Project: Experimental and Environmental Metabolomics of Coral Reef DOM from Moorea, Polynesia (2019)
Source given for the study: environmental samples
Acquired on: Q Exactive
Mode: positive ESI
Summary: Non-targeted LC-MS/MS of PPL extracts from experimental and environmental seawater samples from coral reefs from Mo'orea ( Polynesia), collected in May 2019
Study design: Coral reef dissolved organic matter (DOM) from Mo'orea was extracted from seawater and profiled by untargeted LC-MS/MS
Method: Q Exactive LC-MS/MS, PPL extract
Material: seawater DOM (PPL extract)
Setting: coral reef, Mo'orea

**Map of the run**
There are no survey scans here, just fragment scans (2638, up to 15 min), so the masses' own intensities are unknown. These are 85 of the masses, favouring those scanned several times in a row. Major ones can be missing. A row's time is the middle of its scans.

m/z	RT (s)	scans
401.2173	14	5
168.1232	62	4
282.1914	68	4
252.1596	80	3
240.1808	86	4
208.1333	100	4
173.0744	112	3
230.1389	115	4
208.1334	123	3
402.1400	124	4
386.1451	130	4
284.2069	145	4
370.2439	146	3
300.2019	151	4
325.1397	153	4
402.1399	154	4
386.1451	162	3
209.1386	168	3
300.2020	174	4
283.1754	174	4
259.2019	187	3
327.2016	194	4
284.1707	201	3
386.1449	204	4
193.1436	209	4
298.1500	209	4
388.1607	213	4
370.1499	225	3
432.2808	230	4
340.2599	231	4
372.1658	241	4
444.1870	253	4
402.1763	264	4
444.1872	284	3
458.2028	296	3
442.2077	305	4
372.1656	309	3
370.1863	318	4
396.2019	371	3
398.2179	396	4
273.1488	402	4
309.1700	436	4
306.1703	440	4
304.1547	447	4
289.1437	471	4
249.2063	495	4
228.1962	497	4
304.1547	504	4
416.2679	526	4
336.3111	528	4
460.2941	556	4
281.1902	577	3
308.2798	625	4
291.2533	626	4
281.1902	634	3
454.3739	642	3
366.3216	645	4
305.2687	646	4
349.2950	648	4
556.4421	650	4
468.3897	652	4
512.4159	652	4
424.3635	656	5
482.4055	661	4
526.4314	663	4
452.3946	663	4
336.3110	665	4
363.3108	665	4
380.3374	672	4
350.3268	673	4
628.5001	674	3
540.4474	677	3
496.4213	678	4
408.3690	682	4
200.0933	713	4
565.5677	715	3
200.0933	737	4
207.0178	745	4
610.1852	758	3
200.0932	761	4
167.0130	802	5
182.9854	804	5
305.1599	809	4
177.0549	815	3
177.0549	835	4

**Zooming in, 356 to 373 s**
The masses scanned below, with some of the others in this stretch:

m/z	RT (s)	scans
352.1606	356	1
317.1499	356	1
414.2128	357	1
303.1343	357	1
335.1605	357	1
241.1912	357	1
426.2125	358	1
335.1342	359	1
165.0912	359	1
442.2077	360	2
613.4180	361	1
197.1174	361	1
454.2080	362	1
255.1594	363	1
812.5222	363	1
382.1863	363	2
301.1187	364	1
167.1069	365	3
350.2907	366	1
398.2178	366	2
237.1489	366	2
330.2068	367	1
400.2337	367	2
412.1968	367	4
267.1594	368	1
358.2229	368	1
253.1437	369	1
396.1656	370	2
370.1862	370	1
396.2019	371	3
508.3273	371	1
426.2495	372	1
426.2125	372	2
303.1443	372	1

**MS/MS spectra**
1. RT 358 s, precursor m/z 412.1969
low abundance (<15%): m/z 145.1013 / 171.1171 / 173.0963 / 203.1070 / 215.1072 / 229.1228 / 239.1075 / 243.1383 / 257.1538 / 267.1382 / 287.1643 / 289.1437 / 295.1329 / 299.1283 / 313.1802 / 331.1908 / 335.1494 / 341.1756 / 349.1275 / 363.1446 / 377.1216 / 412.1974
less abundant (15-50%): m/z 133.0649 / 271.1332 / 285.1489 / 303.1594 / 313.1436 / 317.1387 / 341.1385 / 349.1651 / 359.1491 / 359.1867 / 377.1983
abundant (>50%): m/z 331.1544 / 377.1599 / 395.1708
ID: C20H30NO8+; most likely C20H26O8 as [M+NH4]+. No structure assigned. Confidence 0.99.
Fragment ions: m/z 412.1974 C20H30NO8+ (precursor); m/z 395.1708 C20H27O8+; m/z 377.1599 C20H25O7+; m/z 363.1446 C19H23O7+; m/z 359.1491 C20H23O6+; m/z 349.1651 C19H25O6+; m/z 341.1385 C20H21O5+; m/z 335.1494 C18H23O6+; m/z 331.1544 C19H23O5+; m/z 317.1387 C18H21O5+; m/z 313.1436 C19H21O4+; m/z 303.1594 C18H23O4+; m/z 299.1283 C18H19O4+; m/z 295.1329 C19H19O3+; m/z 289.1437 C17H21O4+; m/z 287.1643 C18H23O3+; m/z 285.1489 C18H21O3+; m/z 271.1332 C17H19O3+; m/z 267.1382 C18H19O2+; m/z 257.1538 C17H21O2+; m/z 243.1383 C16H19O2+; m/z 229.1228 C15H17O2+; m/z 215.1072 C14H15O2+; m/z 203.1070 C13H15O2+; m/z 173.0963 C12H13O+; m/z 171.1171 C13H15+; m/z 145.1013 C11H13+; m/z 133.0649 C9H9O+

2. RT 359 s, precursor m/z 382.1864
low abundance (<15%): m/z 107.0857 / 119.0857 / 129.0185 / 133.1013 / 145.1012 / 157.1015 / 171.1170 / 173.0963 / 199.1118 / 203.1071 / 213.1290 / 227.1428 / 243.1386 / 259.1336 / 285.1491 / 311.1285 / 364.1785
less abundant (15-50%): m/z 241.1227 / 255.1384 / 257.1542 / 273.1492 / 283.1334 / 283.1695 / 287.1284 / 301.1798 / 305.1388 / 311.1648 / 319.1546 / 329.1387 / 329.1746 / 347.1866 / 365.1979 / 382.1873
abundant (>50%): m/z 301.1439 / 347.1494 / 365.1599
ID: Ion formula C19H28NO7+; adduct and structure open. Confidence 1.00.
Fragment ions: m/z 382.1873 C19H28NO7+ (precursor); m/z 365.1599 C19H25O7+; m/z 347.1494 C19H23O6+; m/z 329.1387 C19H21O5+; m/z 319.1546 C18H23O5+; m/z 311.1285 C19H19O4+; m/z 305.1388 C17H21O5+; m/z 301.1439 C18H21O4+; m/z 287.1284 C17H19O4+; m/z 285.1491 C18H21O3+; m/z 283.1334 C18H19O3+; m/z 273.1492 C17H21O3+; m/z 259.1336 C16H19O3+; m/z 257.1542 C17H21O2+; m/z 255.1384 C17H19O2+; m/z 243.1386 C16H19O2+; m/z 241.1227 C16H17O2+; m/z 227.1428 C16H19O+; m/z 203.1071 C13H15O2+; m/z 199.1118 C14H15O+; m/z 173.0963 C12H13O+; m/z 171.1170 C13H15+; m/z 157.1015 C12H13+; m/z 145.1012 C11H13+; m/z 133.1013 C10H13+; m/z 129.0185 C5H5O4+; m/z 119.0857 C9H11+; m/z 107.0857 C8H11+

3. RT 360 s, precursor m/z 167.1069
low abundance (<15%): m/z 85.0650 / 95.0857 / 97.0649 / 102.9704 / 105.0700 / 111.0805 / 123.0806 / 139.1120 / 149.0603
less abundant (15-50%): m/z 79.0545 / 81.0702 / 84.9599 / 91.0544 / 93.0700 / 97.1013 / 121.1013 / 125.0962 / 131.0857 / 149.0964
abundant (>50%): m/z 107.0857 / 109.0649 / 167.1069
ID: Ion formula C10H15O2+; adduct and structure open. Confidence 1.00.
Fragment ions: m/z 167.1069 C10H15O2+ (precursor); m/z 149.0964 C10H13O+; m/z 139.1120 C9H15O+; m/z 131.0857 C10H11+; m/z 125.0962 C8H13O+; m/z 123.0806 C8H11O+; m/z 121.1013 C9H13+; m/z 111.0805 C7H11O+; m/z 109.0649 C7H9O+; m/z 107.0857 C8H11+; m/z 105.0700 C8H9+; m/z 97.1013 C7H13+; m/z 97.0649 C6H9O+; m/z 95.0857 C7H11+; m/z 93.0700 C7H9+; m/z 91.0544 C7H7+; m/z 85.0650 C5H9O+; m/z 81.0702 C6H9+; m/z 79.0545 C6H7+

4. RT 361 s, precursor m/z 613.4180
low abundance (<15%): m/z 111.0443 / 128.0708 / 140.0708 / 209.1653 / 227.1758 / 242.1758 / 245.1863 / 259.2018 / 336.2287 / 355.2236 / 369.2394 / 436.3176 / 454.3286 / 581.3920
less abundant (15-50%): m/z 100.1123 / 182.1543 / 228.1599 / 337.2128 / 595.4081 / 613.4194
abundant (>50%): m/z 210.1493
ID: C31H57N4O8+; most likely C31H56N4O8 as [M+H]+. No structure assigned. Confidence 0.91. Class: Fatty Acyls.
Fragment ions: m/z 613.4194 C31H57N4O8+ (precursor); m/z 595.4081 C31H55N4O7+; m/z 581.3920 C30H53N4O7+; m/z 454.3286 C24H44N3O5+; m/z 436.3176 C24H42N3O4+; m/z 369.2394 C19H33N2O5+; m/z 355.2236 C18H31N2O5+; m/z 337.2128 C18H29N2O4+; m/z 336.2287 C18H30N3O3+; m/z 259.2018 C13H27N2O3+; m/z 245.1863 C12H25N2O3+; m/z 242.1758 C13H24NO3+; m/z 228.1599 C12H22NO3+; m/z 227.1758 C12H23N2O2+; m/z 210.1493 C12H20NO2+; m/z 209.1653 C12H21N2O+; m/z 182.1543 C11H20NO+; m/z 140.0708 C7H10NO2+; m/z 128.0708 C6H10NO2+; m/z 111.0443 C6H7O2+; m/z 100.1123 C6H14N+

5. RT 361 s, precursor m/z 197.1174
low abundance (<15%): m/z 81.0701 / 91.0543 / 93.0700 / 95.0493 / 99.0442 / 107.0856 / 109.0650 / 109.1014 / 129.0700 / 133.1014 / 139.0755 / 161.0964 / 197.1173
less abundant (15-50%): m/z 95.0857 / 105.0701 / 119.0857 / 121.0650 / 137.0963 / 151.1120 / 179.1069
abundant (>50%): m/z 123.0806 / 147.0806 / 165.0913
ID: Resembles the [M+H]+ spectrum of Methyl jasmonate (CCC=CCC1C(=O)CCC1CC(=O)OC, m/z 225.1485); the precursor differs by -C2H4. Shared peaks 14, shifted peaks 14. That gives C11H16O3 ([M+H]+). The formula is firmer than the structure.
Fragment ions: m/z 197.1173 C11H17O3+ (precursor); m/z 179.1069 C11H15O2+; m/z 165.0913 C10H13O2+; m/z 161.0964 C11H13O+; m/z 151.1120 C10H15O+; m/z 147.0806 C10H11O+; m/z 137.0963 C9H13O+; m/z 133.1014 C10H13+; m/z 123.0806 C8H11O+; m/z 121.0650 C8H9O+; m/z 119.0857 C9H11+; m/z 109.1014 C8H13+; m/z 109.0650 C7H9O+; m/z 107.0856 C8H11+; m/z 105.0701 C8H9+; m/z 95.0857 C7H11+; m/z 95.0493 C6H7O+; m/z 93.0700 C7H9+; m/z 91.0543 C7H7+; m/z 81.0701 C6H9+

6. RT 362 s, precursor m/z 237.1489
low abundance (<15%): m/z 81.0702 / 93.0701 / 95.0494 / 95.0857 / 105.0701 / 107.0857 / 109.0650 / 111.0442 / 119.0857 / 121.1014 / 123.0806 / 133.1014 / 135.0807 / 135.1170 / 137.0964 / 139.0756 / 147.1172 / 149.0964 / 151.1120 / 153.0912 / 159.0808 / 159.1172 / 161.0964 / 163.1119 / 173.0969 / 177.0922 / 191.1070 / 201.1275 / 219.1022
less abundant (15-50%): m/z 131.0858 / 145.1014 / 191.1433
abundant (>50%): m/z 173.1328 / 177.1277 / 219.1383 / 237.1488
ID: Level 3: related to the [M+H]+ ion of parthenolide, C=C1C(=O)OC2C1CCC(C)=CCCC1(C)OC21, with -C (-12.0000 Da). (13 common, 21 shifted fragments) Ion C14H21O3+, neutral C14H20O3. The formula is firmer than the structure.
Fragment ions: m/z 237.1488 C14H21O3+ (precursor); m/z 219.1383 C14H19O2+; m/z 201.1275 C14H17O+; m/z 191.1433 C13H19O+; m/z 191.1070 C12H15O2+; m/z 177.1277 C12H17O+; m/z 177.0922 C11H13O2+; m/z 173.1328 C13H17+; m/z 173.0969 C12H13O+; m/z 163.1119 C11H15O+; m/z 161.0964 C11H13O+; m/z 159.1172 C12H15+; m/z 159.0808 C11H11O+; m/z 149.0964 C10H13O+; m/z 147.1172 C11H15+; m/z 145.1014 C11H13+; m/z 139.0756 C8H11O2+; m/z 135.1170 C10H15+; m/z 135.0807 C9H11O+; m/z 133.1014 C10H13+; m/z 131.0858 C10H11+; m/z 123.0806 C8H11O+; m/z 121.1014 C9H13+; m/z 119.0857 C9H11+; m/z 109.0650 C7H9O+; m/z 107.0857 C8H11+; m/z 105.0701 C8H9+; m/z 95.0857 C7H11+; m/z 93.0701 C7H9+; m/z 81.0702 C6H9+

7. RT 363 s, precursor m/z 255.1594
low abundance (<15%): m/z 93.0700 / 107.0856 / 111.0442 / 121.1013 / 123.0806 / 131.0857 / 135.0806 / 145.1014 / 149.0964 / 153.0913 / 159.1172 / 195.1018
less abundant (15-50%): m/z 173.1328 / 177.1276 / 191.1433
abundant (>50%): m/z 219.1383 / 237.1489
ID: C14H23O4+; most likely C14H22O4 as [M+H]+. No structure assigned. Confidence 0.96.
Fragment ions: m/z 237.1489 C14H21O3+; m/z 219.1383 C14H19O2+; m/z 195.1018 C11H15O3+; m/z 191.1433 C13H19O+; m/z 177.1276 C12H17O+; m/z 173.1328 C13H17+; m/z 159.1172 C12H15+; m/z 153.0913 C9H13O2+; m/z 149.0964 C10H13O+; m/z 145.1014 C11H13+; m/z 135.0806 C9H11O+; m/z 131.0857 C10H11+; m/z 123.0806 C8H11O+; m/z 121.1013 C9H13+; m/z 111.0442 C6H7O2+; m/z 107.0856 C8H11+; m/z 93.0700 C7H9+

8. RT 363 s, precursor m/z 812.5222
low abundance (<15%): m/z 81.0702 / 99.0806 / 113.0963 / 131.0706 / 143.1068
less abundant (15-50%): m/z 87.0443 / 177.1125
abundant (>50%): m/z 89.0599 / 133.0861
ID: C36H78NO18+; most likely C36H74O18 as [M+NH4]+. No structure assigned. Confidence 0.91. Class: Organooxygen compounds.
Fragment ions: m/z 177.1125 C8H17O4+; m/z 143.1068 C8H15O2+; m/z 133.0861 C6H13O3+; m/z 131.0706 C6H11O3+; m/z 113.0963 C7H13O+; m/z 99.0806 C6H11O+; m/z 89.0599 C4H9O2+; m/z 87.0443 C4H7O2+; m/z 81.0702 C6H9+

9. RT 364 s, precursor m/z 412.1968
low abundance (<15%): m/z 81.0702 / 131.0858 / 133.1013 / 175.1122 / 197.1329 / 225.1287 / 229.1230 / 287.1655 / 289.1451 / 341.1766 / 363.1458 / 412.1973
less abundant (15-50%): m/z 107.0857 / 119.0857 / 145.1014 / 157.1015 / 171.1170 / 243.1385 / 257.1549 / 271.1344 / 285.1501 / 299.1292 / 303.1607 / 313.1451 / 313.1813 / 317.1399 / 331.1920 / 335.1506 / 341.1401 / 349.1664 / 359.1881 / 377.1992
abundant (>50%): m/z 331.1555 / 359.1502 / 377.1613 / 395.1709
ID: C20H30NO8+; most likely C20H26O8 as [M+NH4]+. No structure assigned.

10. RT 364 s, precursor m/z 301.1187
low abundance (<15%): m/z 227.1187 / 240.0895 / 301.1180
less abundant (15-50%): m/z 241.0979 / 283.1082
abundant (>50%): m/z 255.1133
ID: C16H17N2O4+; most likely C16H16N2O4 as [M+H]+. No structure assigned. Confidence 0.83.
Fragment ions: m/z 301.1180 C16H17N2O4+ (precursor); m/z 283.1082 C16H15N2O3+; m/z 255.1133 C15H15N2O2+; m/z 241.0979 C14H13N2O2+; m/z 227.1187 C14H15N2O+
Structure candidates for C16H16N2O4 [M+H]+, most likely first: C=CC1=C(C)C(=CC2=C(C)C(=CCC(=O)O)C(=O)N2)NC1=O (in silico) (0.05); C=CC1=C(C)C(=O)NC1=CC1=C(C)C(=CCC(=O)O)C(=O)N1 (in silico) (0.05); not listed (0.90)

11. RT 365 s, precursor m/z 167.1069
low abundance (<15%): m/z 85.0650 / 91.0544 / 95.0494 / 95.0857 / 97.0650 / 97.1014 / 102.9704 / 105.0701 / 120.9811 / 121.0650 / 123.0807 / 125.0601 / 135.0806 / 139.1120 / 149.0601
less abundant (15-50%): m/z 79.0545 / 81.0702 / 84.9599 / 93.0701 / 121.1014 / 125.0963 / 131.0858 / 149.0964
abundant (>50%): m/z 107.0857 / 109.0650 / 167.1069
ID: Ion formula C10H15O2+; adduct and structure open. Confidence 1.00.
Fragment ions: m/z 167.1069 C10H15O2+ (precursor); m/z 149.0964 C10H13O+; m/z 139.1120 C9H15O+; m/z 135.0806 C9H11O+; m/z 131.0858 C10H11+; m/z 125.0963 C8H13O+; m/z 125.0601 C7H9O2+; m/z 123.0807 C8H11O+; m/z 121.1014 C9H13+; m/z 121.0650 C8H9O+; m/z 109.0650 C7H9O+; m/z 107.0857 C8H11+; m/z 105.0701 C8H9+; m/z 97.1014 C7H13+; m/z 97.0650 C6H9O+; m/z 95.0857 C7H11+; m/z 95.0494 C6H7O+; m/z 93.0701 C7H9+; m/z 91.0544 C7H7+; m/z 85.0650 C5H9O+; m/z 81.0702 C6H9+; m/z 79.0545 C6H7+

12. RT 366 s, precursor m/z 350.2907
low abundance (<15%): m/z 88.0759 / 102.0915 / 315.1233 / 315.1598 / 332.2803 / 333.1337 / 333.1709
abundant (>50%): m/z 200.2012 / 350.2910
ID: Tentative composition C18H40NO5+. Confidence 0.59.
Fragment ions: m/z 350.2910 C18H40NO5+ (precursor); m/z 332.2803 C18H38NO4+; m/z 200.2012 C12H26NO+; m/z 102.0915 C5H12NO+; m/z 88.0759 C4H10NO+

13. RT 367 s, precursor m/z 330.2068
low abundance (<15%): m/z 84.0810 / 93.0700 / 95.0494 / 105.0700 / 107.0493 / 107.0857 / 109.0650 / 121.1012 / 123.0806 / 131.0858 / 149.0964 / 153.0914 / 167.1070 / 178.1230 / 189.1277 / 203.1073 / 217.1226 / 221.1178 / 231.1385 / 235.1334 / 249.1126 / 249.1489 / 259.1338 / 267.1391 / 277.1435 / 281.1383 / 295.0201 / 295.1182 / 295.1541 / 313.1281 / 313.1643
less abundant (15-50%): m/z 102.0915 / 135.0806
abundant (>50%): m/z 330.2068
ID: Tentatively CN(C)CC(O)COc1ccc(C(C)(C)c2ccc(O)cc2)cc1 or a related isomer (C20H27NO3, [M+H]+). Confidence 0.50. Class: Benzene and substituted derivatives.
Fragment ions: m/z 330.2068 C20H28NO3+ (precursor); m/z 267.1391 C18H19O2+; m/z 259.1338 C16H19O3+; m/z 249.1489 C15H21O3+; m/z 235.1334 C14H19O3+; m/z 231.1385 C15H19O2+; m/z 221.1178 C13H17O3+; m/z 217.1226 C14H17O2+; m/z 203.1073 C13H15O2+; m/z 189.1277 C13H17O+; m/z 178.1230 C11H16NO+; m/z 167.1070 C10H15O2+; m/z 153.0914 C9H13O2+; m/z 149.0964 C10H13O+; m/z 135.0806 C9H11O+; m/z 131.0858 C10H11+; m/z 123.0806 C8H11O+; m/z 121.1012 C9H13+; m/z 109.0650 C7H9O+; m/z 107.0857 C8H11+; m/z 107.0493 C7H7O+; m/z 105.0700 C8H9+; m/z 102.0915 C5H12NO+; m/z 95.0494 C6H7O+; m/z 93.0700 C7H9+; m/z 84.0810 C5H10N+
Structure candidates for C20H27NO3 [M+H]+, most likely first: CN(C)CC(O)COc1ccc(C(C)(C)c2ccc(O)cc2)cc1 (0.35); CCNCC(O)COc1ccc(C(C)(C)c2ccc(O)cc2)cc1 (in silico) (0.07); not listed (0.58)

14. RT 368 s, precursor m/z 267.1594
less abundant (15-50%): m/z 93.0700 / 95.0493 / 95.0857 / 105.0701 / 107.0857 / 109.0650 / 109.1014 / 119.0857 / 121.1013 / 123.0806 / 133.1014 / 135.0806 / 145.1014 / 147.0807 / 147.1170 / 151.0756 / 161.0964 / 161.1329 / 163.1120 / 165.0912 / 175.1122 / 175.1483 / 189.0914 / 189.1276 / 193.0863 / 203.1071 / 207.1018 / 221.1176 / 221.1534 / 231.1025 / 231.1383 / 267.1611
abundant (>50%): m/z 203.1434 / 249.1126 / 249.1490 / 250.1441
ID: Ion formula C15H23O4+; adduct and structure open. Confidence 1.00.
Fragment ions: m/z 267.1611 C15H23O4+ (precursor); m/z 249.1490 C15H21O3+; m/z 231.1383 C15H19O2+; m/z 221.1534 C14H21O2+; m/z 221.1176 C13H17O3+; m/z 207.1018 C12H15O3+; m/z 203.1434 C14H19O+; m/z 203.1071 C13H15O2+; m/z 193.0863 C11H13O3+; m/z 189.1276 C13H17O+; m/z 189.0914 C12H13O2+; m/z 175.1483 C13H19+; m/z 175.1122 C12H15O+; m/z 165.0912 C10H13O2+; m/z 163.1120 C11H15O+; m/z 161.1329 C12H17+; m/z 161.0964 C11H13O+; m/z 151.0756 C9H11O2+; m/z 147.1170 C11H15+; m/z 147.0807 C10H11O+; m/z 145.1014 C11H13+; m/z 135.0806 C9H11O+; m/z 133.1014 C10H13+; m/z 123.0806 C8H11O+; m/z 121.1013 C9H13+; m/z 119.0857 C9H11+; m/z 109.1014 C8H13+; m/z 109.0650 C7H9O+; m/z 107.0857 C8H11+; m/z 105.0701 C8H9+; m/z 95.0857 C7H11+; m/z 95.0493 C6H7O+; m/z 93.0700 C7H9+

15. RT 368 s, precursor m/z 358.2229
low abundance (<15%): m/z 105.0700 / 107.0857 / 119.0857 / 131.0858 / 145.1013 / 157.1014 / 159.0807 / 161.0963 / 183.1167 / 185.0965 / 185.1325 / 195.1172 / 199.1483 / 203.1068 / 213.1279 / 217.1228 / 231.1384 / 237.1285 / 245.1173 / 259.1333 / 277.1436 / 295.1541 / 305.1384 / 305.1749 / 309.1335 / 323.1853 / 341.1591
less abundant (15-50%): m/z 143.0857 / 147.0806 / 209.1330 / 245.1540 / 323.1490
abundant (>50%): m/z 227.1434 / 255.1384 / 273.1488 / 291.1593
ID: C18H32NO6+; most likely C18H28O6 as [M+NH4]+. No structure assigned. Confidence 0.98.
Fragment ions: m/z 323.1853 C18H27O5+; m/z 305.1749 C18H25O4+; m/z 295.1541 C16H23O5+; m/z 291.1593 C17H23O4+; m/z 277.1436 C16H21O4+; m/z 273.1488 C17H21O3+; m/z 259.1333 C16H19O3+; m/z 255.1384 C17H19O2+; m/z 245.1540 C16H21O2+; m/z 245.1173 C15H17O3+; m/z 231.1384 C15H19O2+; m/z 227.1434 C16H19O+; m/z 213.1279 C15H17O+; m/z 209.1330 C16H17+; m/z 199.1483 C15H19+; m/z 195.1172 C15H15+; m/z 185.1325 C14H17+; m/z 185.0965 C13H13O+; m/z 183.1167 C14H15+; m/z 161.0963 C11H13O+; m/z 159.0807 C11H11O+; m/z 157.1014 C12H13+; m/z 147.0806 C10H11O+; m/z 145.1013 C11H13+; m/z 143.0857 C11H11+; m/z 131.0858 C10H11+; m/z 119.0857 C9H11+; m/z 107.0857 C8H11+; m/z 105.0700 C8H9+

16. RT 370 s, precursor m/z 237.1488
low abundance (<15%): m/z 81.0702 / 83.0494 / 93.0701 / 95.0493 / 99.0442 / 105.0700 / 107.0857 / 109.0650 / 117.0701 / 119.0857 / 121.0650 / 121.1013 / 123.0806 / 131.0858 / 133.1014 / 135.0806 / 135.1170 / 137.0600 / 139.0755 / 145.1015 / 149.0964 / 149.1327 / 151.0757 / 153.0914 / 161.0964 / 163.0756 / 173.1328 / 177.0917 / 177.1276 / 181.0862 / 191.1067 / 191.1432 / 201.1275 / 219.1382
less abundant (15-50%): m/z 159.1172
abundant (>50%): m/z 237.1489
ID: Appears at about the same time as scan 7, and the two masses fit one molecule, C14H22O4, as [M+H]+ there and [M+H-H2O]+ here. That would make the ion C14H21O3+.
Fragment ions: m/z 237.1489 C14H21O3+ (precursor); m/z 219.1382 C14H19O2+; m/z 201.1275 C14H17O+; m/z 191.1432 C13H19O+; m/z 191.1067 C12H15O2+; m/z 181.0862 C10H13O3+; m/z 177.1276 C12H17O+; m/z 177.0917 C11H13O2+; m/z 173.1328 C13H17+; m/z 163.0756 C10H11O2+; m/z 161.0964 C11H13O+; m/z 159.1172 C12H15+; m/z 153.0914 C9H13O2+; m/z 151.0757 C9H11O2+; m/z 149.1327 C11H17+; m/z 149.0964 C10H13O+; m/z 145.1015 C11H13+; m/z 139.0755 C8H11O2+; m/z 137.0600 C8H9O2+; m/z 135.1170 C10H15+; m/z 135.0806 C9H11O+; m/z 133.1014 C10H13+; m/z 131.0858 C10H11+; m/z 123.0806 C8H11O+; m/z 121.1013 C9H13+; m/z 121.0650 C8H9O+; m/z 119.0857 C9H11+; m/z 117.0701 C9H9+; m/z 109.0650 C7H9O+; m/z 107.0857 C8H11+; m/z 105.0700 C8H9+; m/z 99.0442 C5H7O2+; m/z 95.0493 C6H7O+; m/z 93.0701 C7H9+; m/z 83.0494 C5H7O+; m/z 81.0702 C6H9+

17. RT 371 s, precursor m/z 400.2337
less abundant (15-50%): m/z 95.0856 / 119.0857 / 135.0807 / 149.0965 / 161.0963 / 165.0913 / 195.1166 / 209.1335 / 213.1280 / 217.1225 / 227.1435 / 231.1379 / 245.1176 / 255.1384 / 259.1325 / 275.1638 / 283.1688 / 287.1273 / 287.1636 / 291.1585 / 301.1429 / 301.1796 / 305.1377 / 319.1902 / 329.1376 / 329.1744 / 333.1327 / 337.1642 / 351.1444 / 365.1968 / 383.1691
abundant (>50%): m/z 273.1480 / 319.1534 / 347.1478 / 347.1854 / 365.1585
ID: C20H34NO7+; most likely C20H30O7 as [M+NH4]+. No structure assigned. Confidence 0.73.
Fragment ions: m/z 365.1968 C20H29O6+; m/z 347.1854 C20H27O5+; m/z 337.1642 C18H25O6+; m/z 329.1744 C20H25O4+; m/z 319.1902 C19H27O4+; m/z 319.1534 C18H23O5+; m/z 301.1796 C19H25O3+; m/z 301.1429 C18H21O4+; m/z 287.1636 C18H23O3+; m/z 287.1273 C17H19O4+; m/z 283.1688 C19H23O2+; m/z 275.1638 C17H23O3+; m/z 273.1480 C17H21O3+; m/z 255.1384 C17H19O2+; m/z 217.1225 C14H17O2+; m/z 213.1280 C15H17O+; m/z 209.1335 C16H17+; m/z 195.1166 C15H15+; m/z 165.0913 C10H13O2+; m/z 161.0963 C11H13O+; m/z 149.0965 C10H13O+; m/z 135.0807 C9H11O+; m/z 119.0857 C9H11+; m/z 95.0856 C7H11+

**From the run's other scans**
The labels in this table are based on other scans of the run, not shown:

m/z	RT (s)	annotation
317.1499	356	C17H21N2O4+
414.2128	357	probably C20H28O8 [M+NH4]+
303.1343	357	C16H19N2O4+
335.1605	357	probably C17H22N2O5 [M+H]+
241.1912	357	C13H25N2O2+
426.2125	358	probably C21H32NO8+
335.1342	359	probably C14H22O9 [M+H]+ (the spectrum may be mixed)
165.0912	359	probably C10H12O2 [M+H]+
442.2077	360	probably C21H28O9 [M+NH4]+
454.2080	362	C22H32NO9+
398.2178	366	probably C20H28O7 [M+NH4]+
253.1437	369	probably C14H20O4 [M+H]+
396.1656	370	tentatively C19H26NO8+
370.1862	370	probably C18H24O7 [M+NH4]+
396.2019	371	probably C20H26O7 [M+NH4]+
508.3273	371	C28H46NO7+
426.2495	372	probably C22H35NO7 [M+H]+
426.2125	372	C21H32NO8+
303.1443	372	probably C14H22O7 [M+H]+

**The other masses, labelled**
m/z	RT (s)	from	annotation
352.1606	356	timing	probably [M+NH4]+ of the molecule that gives 335.1342 (C14H22O9)
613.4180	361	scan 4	probably C31H56N4O8 [M+H]+
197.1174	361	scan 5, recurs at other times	probably C11H16O3 [M+H]+ (perhaps background, or a peak's tail)
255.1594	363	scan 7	probably C14H22O4 [M+H]+
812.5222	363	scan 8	probably C36H74O18 [M+NH4]+, in a PEG-type series, so probably a contaminant
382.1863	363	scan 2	C19H28NO7+
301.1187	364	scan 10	probably C16H16N2O4 [M+H]+
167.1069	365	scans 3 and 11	C10H15O2+
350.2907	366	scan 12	tentatively C18H40NO5+, in a PEG-type series, so probably a contaminant
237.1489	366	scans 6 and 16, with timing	probably [M+H-H2O]+ of the molecule that gives 255.1594 (C14H22O4)
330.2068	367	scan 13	tentatively CN(C)CC(O)COc1ccc(C(C)(C)c2ccc(O)cc2)cc1 or an isomer, C20H27NO3 [M+H]+, usually a lab contaminant
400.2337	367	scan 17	probably C20H30O7 [M+NH4]+
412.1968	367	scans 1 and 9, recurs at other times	probably C20H26O8 [M+NH4]+ (perhaps background, or a peak's tail)
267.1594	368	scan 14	C15H23O4+
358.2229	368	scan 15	probably C18H28O6 [M+NH4]+

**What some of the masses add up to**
- At 359 s, 2 masses probably come from one molecule, C14H22O9: 335.1342 [M+H]+ and 352.1606 [M+NH4]+.
- At 363 s, 2 masses probably come from one molecule, C14H22O4: 255.1594 [M+H]+ and 237.1489 [M+H-H2O]+.